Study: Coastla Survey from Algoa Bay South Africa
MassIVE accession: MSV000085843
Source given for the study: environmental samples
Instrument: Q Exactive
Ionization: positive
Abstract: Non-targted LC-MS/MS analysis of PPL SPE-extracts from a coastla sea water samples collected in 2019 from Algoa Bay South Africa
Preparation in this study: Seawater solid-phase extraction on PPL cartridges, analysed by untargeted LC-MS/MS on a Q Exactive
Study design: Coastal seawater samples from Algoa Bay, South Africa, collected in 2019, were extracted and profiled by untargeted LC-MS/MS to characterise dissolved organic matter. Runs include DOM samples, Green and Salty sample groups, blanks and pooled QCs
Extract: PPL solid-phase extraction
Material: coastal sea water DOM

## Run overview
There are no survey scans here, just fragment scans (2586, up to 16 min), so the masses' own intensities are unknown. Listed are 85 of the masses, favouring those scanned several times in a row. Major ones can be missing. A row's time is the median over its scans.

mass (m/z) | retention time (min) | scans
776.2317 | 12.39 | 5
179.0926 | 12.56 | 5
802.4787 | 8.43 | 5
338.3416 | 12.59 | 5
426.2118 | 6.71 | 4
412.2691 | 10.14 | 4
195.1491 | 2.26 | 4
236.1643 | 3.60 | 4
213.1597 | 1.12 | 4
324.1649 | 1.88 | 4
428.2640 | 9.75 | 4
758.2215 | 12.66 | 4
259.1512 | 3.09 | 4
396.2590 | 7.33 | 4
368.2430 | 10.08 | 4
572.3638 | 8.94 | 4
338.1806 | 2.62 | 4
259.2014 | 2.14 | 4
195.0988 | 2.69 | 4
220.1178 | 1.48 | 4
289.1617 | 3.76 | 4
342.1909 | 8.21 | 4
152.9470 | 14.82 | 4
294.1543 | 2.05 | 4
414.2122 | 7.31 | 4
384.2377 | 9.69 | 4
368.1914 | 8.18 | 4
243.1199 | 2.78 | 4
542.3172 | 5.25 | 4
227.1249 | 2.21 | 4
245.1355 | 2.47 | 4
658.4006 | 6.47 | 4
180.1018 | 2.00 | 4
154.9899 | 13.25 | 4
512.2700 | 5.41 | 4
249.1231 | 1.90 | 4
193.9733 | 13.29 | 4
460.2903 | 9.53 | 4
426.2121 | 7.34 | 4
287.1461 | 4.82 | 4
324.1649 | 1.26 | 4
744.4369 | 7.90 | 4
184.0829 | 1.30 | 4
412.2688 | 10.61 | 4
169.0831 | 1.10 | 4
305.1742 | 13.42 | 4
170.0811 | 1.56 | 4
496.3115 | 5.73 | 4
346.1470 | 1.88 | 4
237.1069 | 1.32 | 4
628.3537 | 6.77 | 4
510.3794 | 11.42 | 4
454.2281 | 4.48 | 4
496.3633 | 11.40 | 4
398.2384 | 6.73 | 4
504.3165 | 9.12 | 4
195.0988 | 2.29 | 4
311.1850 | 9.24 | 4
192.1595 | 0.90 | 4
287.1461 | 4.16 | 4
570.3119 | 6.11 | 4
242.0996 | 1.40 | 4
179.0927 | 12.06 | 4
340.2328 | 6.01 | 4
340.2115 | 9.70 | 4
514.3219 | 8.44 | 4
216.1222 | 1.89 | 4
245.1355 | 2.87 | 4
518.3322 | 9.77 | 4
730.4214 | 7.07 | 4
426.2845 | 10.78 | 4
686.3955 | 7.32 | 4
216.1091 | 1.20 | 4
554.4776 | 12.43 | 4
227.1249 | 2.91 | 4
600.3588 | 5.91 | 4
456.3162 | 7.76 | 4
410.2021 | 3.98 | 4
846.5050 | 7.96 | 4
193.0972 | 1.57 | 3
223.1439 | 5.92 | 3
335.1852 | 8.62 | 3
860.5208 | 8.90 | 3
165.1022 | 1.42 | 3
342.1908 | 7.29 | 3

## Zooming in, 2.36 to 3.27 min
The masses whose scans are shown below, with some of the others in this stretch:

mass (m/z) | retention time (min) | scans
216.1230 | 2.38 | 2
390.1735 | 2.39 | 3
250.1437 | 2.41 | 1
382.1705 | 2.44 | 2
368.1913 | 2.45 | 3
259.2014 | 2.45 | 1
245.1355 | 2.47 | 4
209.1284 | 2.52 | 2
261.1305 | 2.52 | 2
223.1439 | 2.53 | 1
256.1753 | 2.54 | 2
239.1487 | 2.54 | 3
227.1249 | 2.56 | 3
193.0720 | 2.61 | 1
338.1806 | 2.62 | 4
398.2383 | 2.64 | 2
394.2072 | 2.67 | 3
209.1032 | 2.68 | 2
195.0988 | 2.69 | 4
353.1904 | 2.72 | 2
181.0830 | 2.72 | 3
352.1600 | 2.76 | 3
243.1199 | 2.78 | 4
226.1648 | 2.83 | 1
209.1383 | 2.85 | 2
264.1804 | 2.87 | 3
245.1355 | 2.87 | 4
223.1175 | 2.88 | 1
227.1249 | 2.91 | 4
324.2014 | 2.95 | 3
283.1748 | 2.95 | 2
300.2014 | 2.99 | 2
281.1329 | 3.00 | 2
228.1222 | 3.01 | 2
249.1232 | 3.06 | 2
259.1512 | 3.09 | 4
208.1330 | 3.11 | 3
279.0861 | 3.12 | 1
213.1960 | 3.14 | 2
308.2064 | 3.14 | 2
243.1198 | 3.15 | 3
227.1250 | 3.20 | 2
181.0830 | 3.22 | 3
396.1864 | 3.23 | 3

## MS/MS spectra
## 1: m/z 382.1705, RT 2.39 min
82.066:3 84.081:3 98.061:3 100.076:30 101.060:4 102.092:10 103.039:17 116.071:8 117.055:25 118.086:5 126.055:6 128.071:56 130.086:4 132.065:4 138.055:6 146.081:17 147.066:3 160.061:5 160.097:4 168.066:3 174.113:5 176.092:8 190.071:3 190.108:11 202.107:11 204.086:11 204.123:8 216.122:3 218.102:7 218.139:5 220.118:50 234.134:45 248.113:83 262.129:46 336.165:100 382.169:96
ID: The ion is C15H28NO10+. Likely class: Carboxylic acids and derivatives.
Annotated peaks: 382.169 = precursor; 336.165 = C14H26NO8+; 262.129 = C11H20NO6+; 248.113 = C10H18NO6+; 234.134 = C10H20NO5+; 220.118 = C9H18NO5+; 218.139 = C10H20NO4+; 218.102 = C9H16NO5+; 204.123 = C9H18NO4+; 204.086 = C8H14NO5+; 202.107 = C9H16NO4+; 190.108 = C8H16NO4+; 176.092 = C7H14NO4+; 174.113 = C8H16NO3+; 160.061 = C6H10NO4+; 146.081 = C6H12NO3+; 138.055 = C7H8NO2+; 132.065 = C5H10NO3+; 130.086 = C6H12NO2+; 128.071 = C6H10NO2+; 126.055 = C6H8NO2+; 118.086 = C5H12NO2+; 117.055 = C5H9O3+; 116.071 = C5H10NO2+; 103.039 = C4H7O3+; 102.092 = C5H12NO+; 101.060 = C5H9O2+; 100.076 = C5H10NO+

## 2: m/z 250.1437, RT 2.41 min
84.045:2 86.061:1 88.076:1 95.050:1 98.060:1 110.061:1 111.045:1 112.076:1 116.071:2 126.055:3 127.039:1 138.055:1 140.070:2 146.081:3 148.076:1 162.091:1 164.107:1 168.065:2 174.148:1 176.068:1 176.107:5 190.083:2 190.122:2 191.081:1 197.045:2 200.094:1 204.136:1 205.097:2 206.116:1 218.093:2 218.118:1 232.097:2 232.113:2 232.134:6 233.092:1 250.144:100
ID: The ion is C14H20NO3+.
Annotated peaks: 250.144 = precursor; 232.134 = C14H18NO2+; 218.118 = C13H16NO2+; 176.107 = C11H14NO+; 168.065 = C8H10NO3+; 164.107 = C10H14NO+; 162.091 = C10H12NO+; 148.076 = C9H10NO+; 146.081 = C6H12NO3+; 140.070 = C7H10NO2+; 138.055 = C7H8NO2+; 127.039 = C6H7O3+; 126.055 = C6H8NO2+; 116.071 = C5H10NO2+; 112.076 = C6H10NO+; 111.045 = C6H7O2+; 110.061 = C6H8NO+; 98.060 = C5H8NO+; 95.050 = C6H7O+; 88.076 = C4H10NO+; 86.061 = C4H8NO+; 84.045 = C4H6NO+

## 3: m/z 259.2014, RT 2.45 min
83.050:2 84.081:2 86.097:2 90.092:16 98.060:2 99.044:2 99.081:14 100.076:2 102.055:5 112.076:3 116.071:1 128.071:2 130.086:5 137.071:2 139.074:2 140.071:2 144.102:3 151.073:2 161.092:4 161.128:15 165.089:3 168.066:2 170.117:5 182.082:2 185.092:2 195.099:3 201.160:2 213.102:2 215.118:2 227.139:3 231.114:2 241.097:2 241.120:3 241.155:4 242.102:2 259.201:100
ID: Formula candidates: C13H27N2O3+, score 0.63. Top candidate: [M+H]+ of C13H26N2O3. Under C13H27N2O3+: fragment formulas: 201.160 C10H21N2O2+, 170.117 C9H16NO2+, 161.128 C7H17N2O2+, 161.092 C6H13N2O3+, 144.102 C7H14NO2+, 140.071 C7H10NO2+, 137.071 C7H9N2O+, 130.086 C6H12NO2+, 128.071 C6H10NO2+, 116.071 C5H10NO2+, 112.076 C6H10NO+, 102.055 C4H8NO2+, 100.076 C5H10NO+, 99.081 C6H11O+, 99.044 C5H7O2+, 98.060 C5H8NO+, 90.092 C4H12NO+, 86.097 C5H12N+, 84.081 C5H10N+, 83.050 C5H7O+.

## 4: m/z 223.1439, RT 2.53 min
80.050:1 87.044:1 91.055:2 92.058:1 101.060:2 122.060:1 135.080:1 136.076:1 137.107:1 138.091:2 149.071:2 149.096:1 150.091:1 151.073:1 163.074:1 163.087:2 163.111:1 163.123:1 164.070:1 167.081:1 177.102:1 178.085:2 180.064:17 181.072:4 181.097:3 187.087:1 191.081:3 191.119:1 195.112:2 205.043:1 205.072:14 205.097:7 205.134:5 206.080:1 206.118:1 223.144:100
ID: Best ion formula, uncertain: C12H19N2O2+.

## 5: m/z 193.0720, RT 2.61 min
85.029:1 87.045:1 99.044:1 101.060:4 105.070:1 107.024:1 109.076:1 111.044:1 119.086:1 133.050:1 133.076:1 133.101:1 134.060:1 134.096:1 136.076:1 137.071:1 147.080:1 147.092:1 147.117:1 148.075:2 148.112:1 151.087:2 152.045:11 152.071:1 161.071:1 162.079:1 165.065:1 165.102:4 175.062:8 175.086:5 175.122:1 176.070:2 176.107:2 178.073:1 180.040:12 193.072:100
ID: Best ion formula, uncertain: C8H9N4O2+.

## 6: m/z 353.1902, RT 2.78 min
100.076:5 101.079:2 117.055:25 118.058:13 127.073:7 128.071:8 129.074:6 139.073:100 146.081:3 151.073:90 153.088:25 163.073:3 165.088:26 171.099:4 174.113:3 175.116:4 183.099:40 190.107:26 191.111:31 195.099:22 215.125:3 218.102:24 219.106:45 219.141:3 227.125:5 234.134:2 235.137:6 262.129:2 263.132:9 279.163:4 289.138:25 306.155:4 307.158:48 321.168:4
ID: Low-mass fragments fit 128.071 C6H10NO2+, 117.055 C5H9O3+, 100.076 C5H10NO+.

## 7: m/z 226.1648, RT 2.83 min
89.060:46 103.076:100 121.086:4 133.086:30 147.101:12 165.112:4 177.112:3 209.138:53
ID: Likely COCCOCCOCCOCCO (C9H20O5, [M+NH4]+). Likely class: Organooxygen compounds.
Candidates for C9H20O5 [M+NH4]+, with the chance of each: COCCOCCOCCOCCO, p=81%; other, p=19%
Annotated peaks: 209.138 = C9H21O5+; 147.101 = C7H15O3+ from *CCOCCOCCOC; 133.086 = C6H13O3+; 103.076 = C5H11O2+ from *CCOCCOC; 89.060 = C4H9O2+

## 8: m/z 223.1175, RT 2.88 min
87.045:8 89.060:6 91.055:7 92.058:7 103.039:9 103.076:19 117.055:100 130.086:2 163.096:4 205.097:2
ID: C9H19O6+; most likely C9H18O6 as [M+H]+. No structure assigned.
Candidates for C9H18O6 [M+H]+, with the chance of each: methyl 2-[2-[2-(2-hydroxyethoxy)ethoxy]ethoxy]acetate, COC(=O)COCCOCCOCCO, p=22%; 2-[2-(2-hydroxyethoxy)ethoxy]ethyl 2-methoxyacetate, COCC(=O)OCCOCCOCCO, p=12%; other, p=66%
Annotated peaks: 117.055 = C5H9O3+; 103.076 = C5H11O2+; 103.039 = C4H7O3+; 91.055 = C7H7+; 89.060 = C4H9O2+; 87.045 = C4H7O2+

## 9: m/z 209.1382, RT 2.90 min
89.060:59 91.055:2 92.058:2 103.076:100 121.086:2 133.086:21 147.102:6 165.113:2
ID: Comes out with scan 7, and the two masses fit one molecule, C9H20O5, as [M+NH4]+ there and [M+H]+ here. So this ion is probably C9H21O5+.
Annotated peaks: 147.102 = C7H15O3+; 133.086 = C6H13O3+; 103.076 = C5H11O2+; 89.060 = C4H9O2+

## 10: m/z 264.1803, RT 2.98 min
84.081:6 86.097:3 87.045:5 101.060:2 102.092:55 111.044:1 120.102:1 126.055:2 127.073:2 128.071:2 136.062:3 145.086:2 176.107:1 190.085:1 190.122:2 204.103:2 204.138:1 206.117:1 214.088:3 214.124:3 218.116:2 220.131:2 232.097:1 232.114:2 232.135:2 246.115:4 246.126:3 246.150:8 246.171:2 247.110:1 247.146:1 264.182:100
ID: The ion is C12H26NO5+.
Annotated peaks: 264.182 = precursor; 128.071 = C6H10NO2+; 102.092 = C5H12NO+; 87.045 = C4H7O2+; 86.097 = C5H12N+; 84.081 = C5H10N+

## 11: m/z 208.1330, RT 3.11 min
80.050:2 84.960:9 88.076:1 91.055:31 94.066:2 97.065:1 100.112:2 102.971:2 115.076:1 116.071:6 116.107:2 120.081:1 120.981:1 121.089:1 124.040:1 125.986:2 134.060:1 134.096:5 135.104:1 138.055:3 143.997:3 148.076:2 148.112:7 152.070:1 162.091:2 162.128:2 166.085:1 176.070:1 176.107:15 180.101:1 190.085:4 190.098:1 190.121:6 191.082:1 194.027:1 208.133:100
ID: The ion is C12H18NO2+.
Annotated peaks: 208.133 = precursor; 176.107 = C11H14NO+; 162.128 = C11H16N+; 162.091 = C10H12NO+; 148.112 = C10H14N+; 148.076 = C9H10NO+; 138.055 = C7H8NO2+; 134.096 = C9H12N+; 116.107 = C6H14NO+; 116.071 = C5H10NO2+; 115.076 = C6H11O2+; 100.112 = C6H14N+; 94.066 = C6H8N+; 91.055 = C7H7+; 80.050 = C5H6N+

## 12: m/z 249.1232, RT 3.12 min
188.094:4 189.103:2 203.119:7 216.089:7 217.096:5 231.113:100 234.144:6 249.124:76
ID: C13H17N2O3+; most likely C13H16N2O3 as [M+H]+. No structure assigned.
Candidates for C13H16N2O3 [M+H]+, with the chance of each: Cc1c(N)c(O)c2c(C)c3n(c2c1O)CCC3O, p=5%; Cc1c(CO)c2c(n1C)C(=O)C=C(N(C)C)C2=O, p=5%; CC1=C(N2CC2)C(=O)C(CCO)=C(N2CC2)C1=O, p=3%; other, p=87%
Annotated peaks: 249.124 = precursor; 231.113 = C13H15N2O2+; 217.096 = C12H13N2O2+; 203.119 = C12H15N2O+

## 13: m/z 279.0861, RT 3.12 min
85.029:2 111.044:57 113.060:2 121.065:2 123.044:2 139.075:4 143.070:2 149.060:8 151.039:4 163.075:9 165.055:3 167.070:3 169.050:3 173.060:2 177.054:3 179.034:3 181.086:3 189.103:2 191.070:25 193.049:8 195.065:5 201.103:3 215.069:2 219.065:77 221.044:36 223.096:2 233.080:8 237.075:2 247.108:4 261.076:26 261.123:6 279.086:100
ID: The ion is C14H15O6+.
Annotated peaks: 279.086 = precursor; 261.076 = C14H13O5+; 233.080 = C13H13O4+; 221.044 = C11H9O5+; 219.065 = C12H11O4+; 195.065 = C10H11O4+; 193.049 = C10H9O4+; 191.070 = C11H11O3+; 181.086 = C10H13O3+; 177.054 = C10H9O3+; 167.070 = C9H11O3+; 163.075 = C10H11O2+; 151.039 = C8H7O3+; 149.060 = C9H9O2+; 139.075 = C8H11O2+; 111.044 = C6H7O2+

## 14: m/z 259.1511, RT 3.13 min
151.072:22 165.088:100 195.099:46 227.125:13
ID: C9H19N6O3+; most likely C9H18N6O3 as [M+H]+. No structure assigned. Likely class: Triazines.
Candidates for C9H18N6O3 [M+H]+, with the chance of each: COCNc1nc(NCOC)nc(NCOC)n1, p=45%; COCNc1nc(N)nc(N(COC)COC)n1, p=24%; other, p=31%
Annotated peaks: 227.125 = C8H15N6O2+; 195.099 = C7H11N6O+; 165.088 = C6H9N6+

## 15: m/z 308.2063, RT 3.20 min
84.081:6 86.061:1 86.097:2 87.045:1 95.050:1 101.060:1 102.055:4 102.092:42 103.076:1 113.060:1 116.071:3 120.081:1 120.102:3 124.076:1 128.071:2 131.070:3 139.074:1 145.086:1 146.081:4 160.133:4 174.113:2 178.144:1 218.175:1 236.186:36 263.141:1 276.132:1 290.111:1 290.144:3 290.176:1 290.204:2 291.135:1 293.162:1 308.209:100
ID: Best ion formula, uncertain: C14H30NO6+.
Annotated peaks: 308.209 = precursor; 236.186 = C11H26NO4+; 174.113 = C8H16NO3+; 160.133 = C8H18NO2+; 146.081 = C6H12NO3+; 131.070 = C6H11O3+; 128.071 = C6H10NO2+; 120.102 = C5H14NO2+; 116.071 = C5H10NO2+; 102.092 = C5H12NO+; 102.055 = C4H8NO2+; 84.081 = C5H10N+

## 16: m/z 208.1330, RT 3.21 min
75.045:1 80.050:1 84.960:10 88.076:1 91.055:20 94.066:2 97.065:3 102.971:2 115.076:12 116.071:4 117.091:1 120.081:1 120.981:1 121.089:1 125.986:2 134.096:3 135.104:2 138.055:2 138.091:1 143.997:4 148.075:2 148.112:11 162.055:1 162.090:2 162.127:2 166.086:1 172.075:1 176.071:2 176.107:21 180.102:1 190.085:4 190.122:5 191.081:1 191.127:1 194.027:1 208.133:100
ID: The ion is C12H18NO2+.
Annotated peaks: 208.133 = precursor; 190.122 = C12H16NO+; 180.102 = C10H14NO2+; 176.107 = C11H14NO+; 166.086 = C9H12NO2+; 162.127 = C11H16N+; 148.112 = C10H14N+; 148.075 = C9H10NO+; 138.055 = C7H8NO2+; 134.096 = C9H12N+; 120.081 = C8H10N+; 117.091 = C6H13O2+; 116.071 = C5H10NO2+; 115.076 = C6H11O2+; 97.065 = C6H9O+; 94.066 = C6H8N+; 91.055 = C7H7+; 88.076 = C4H10NO+; 80.050 = C5H6N+; 75.045 = C3H7O2+

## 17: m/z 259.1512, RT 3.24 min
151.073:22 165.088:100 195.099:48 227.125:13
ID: C9H19N6O3+; most likely C9H18N6O3 as [M+H]+. No structure assigned. Likely class: Triazines.
Candidates for C9H18N6O3 [M+H]+, with the chance of each: COCNc1nc(NCOC)nc(NCOC)n1, p=45%; COCNc1nc(N)nc(N(COC)COC)n1, p=24%; other, p=31%
Annotated peaks: 227.125 = C8H15N6O2+; 195.099 = C7H11N6O+; 165.088 = C6H9N6+

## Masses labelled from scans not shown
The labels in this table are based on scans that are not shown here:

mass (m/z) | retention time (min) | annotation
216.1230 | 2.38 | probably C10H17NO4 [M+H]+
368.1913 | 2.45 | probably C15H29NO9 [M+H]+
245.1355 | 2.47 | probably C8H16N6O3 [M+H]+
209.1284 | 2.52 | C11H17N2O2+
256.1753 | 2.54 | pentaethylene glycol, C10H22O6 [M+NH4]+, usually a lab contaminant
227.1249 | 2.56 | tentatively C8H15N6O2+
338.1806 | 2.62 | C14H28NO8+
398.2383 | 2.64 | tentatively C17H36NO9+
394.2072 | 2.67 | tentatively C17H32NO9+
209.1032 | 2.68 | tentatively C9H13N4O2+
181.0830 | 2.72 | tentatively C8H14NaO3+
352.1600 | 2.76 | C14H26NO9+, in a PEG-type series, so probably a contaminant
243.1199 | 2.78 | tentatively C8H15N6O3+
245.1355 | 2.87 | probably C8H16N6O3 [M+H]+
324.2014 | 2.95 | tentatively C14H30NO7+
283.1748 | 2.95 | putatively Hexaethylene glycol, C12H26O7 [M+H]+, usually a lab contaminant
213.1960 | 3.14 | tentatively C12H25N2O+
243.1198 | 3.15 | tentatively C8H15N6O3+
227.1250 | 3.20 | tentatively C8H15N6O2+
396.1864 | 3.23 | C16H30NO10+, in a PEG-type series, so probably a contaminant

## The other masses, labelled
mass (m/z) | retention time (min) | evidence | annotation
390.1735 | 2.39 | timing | probably [M+Na]+ of the molecule that gives 368.1913 (C15H29NO9)
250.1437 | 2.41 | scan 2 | C14H20NO3+
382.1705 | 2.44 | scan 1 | C15H28NO10+
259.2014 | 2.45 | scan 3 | unknown
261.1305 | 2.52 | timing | probably [M+Na]+ of the molecule that gives 256.1753 (pentaethylene glycol), usually a lab contaminant
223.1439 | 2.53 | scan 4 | tentatively C12H19N2O2+
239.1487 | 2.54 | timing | probably [M+H]+ of the molecule that gives 256.1753 (pentaethylene glycol), usually a lab contaminant
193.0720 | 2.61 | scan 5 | tentatively C8H9N4O2+
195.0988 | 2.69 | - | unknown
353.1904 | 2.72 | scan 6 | unknown
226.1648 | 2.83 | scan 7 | likely COCCOCCOCCOCCO, C9H20O5 [M+NH4]+, usually a lab contaminant
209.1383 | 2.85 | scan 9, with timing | probably [M+H]+ of the molecule that gives 226.1648 (likely COCCOCCOCCOCCO), usually a lab contaminant
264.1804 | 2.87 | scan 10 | C12H26NO5+
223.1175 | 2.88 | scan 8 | probably C9H18O6 [M+H]+
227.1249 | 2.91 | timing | probably [M+H-H2O]+ of the molecule that gives 245.1355 (C8H16N6O3)
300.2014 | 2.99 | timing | probably [M+NH4]+ of the molecule that gives 283.1748 (putatively Hexaethylene glycol), usually a lab contaminant
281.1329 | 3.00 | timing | probably [M+Na]+ of the molecule that gives 259.1512 (C9H18N6O3)
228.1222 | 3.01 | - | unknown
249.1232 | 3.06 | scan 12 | probably C13H16N2O3 [M+H]+
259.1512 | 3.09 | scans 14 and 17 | probably C9H18N6O3 [M+H]+
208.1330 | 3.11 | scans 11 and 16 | C12H18NO2+
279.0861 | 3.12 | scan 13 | C14H15O6+
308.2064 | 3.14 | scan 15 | tentatively C14H30NO6+
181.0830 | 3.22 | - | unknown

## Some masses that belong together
- At 2.45 min, 2 masses probably come from one molecule, C15H29NO9: 368.1913 [M+H]+ and 390.1735 [M+Na]+.
- At 2.54 min, 3 masses probably come from one molecule, pentaethylene glycol (C10H22O6), usually a lab contaminant: 256.1753 [M+NH4]+, 239.1487 [M+H]+ and 261.1305 [M+Na]+.
- At 2.83 min, 2 masses probably come from one molecule, likely COCCOCCOCCOCCO (C9H20O5), usually a lab contaminant: 226.1648 [M+NH4]+ and 209.1383 [M+H]+.
- At 2.87 min, 2 masses probably come from one molecule, C8H16N6O3: 245.1355 [M+H]+ and 227.1249 [M+H-H2O]+.
- At 2.95 min, 2 masses probably come from one molecule, putatively Hexaethylene glycol (C12H26O7), usually a lab contaminant: 283.1748 [M+H]+ and 300.2014 [M+NH4]+.
- At 3.09 min, 2 masses probably come from one molecule, C9H18N6O3: 259.1512 [M+H]+ and 281.1329 [M+Na]+.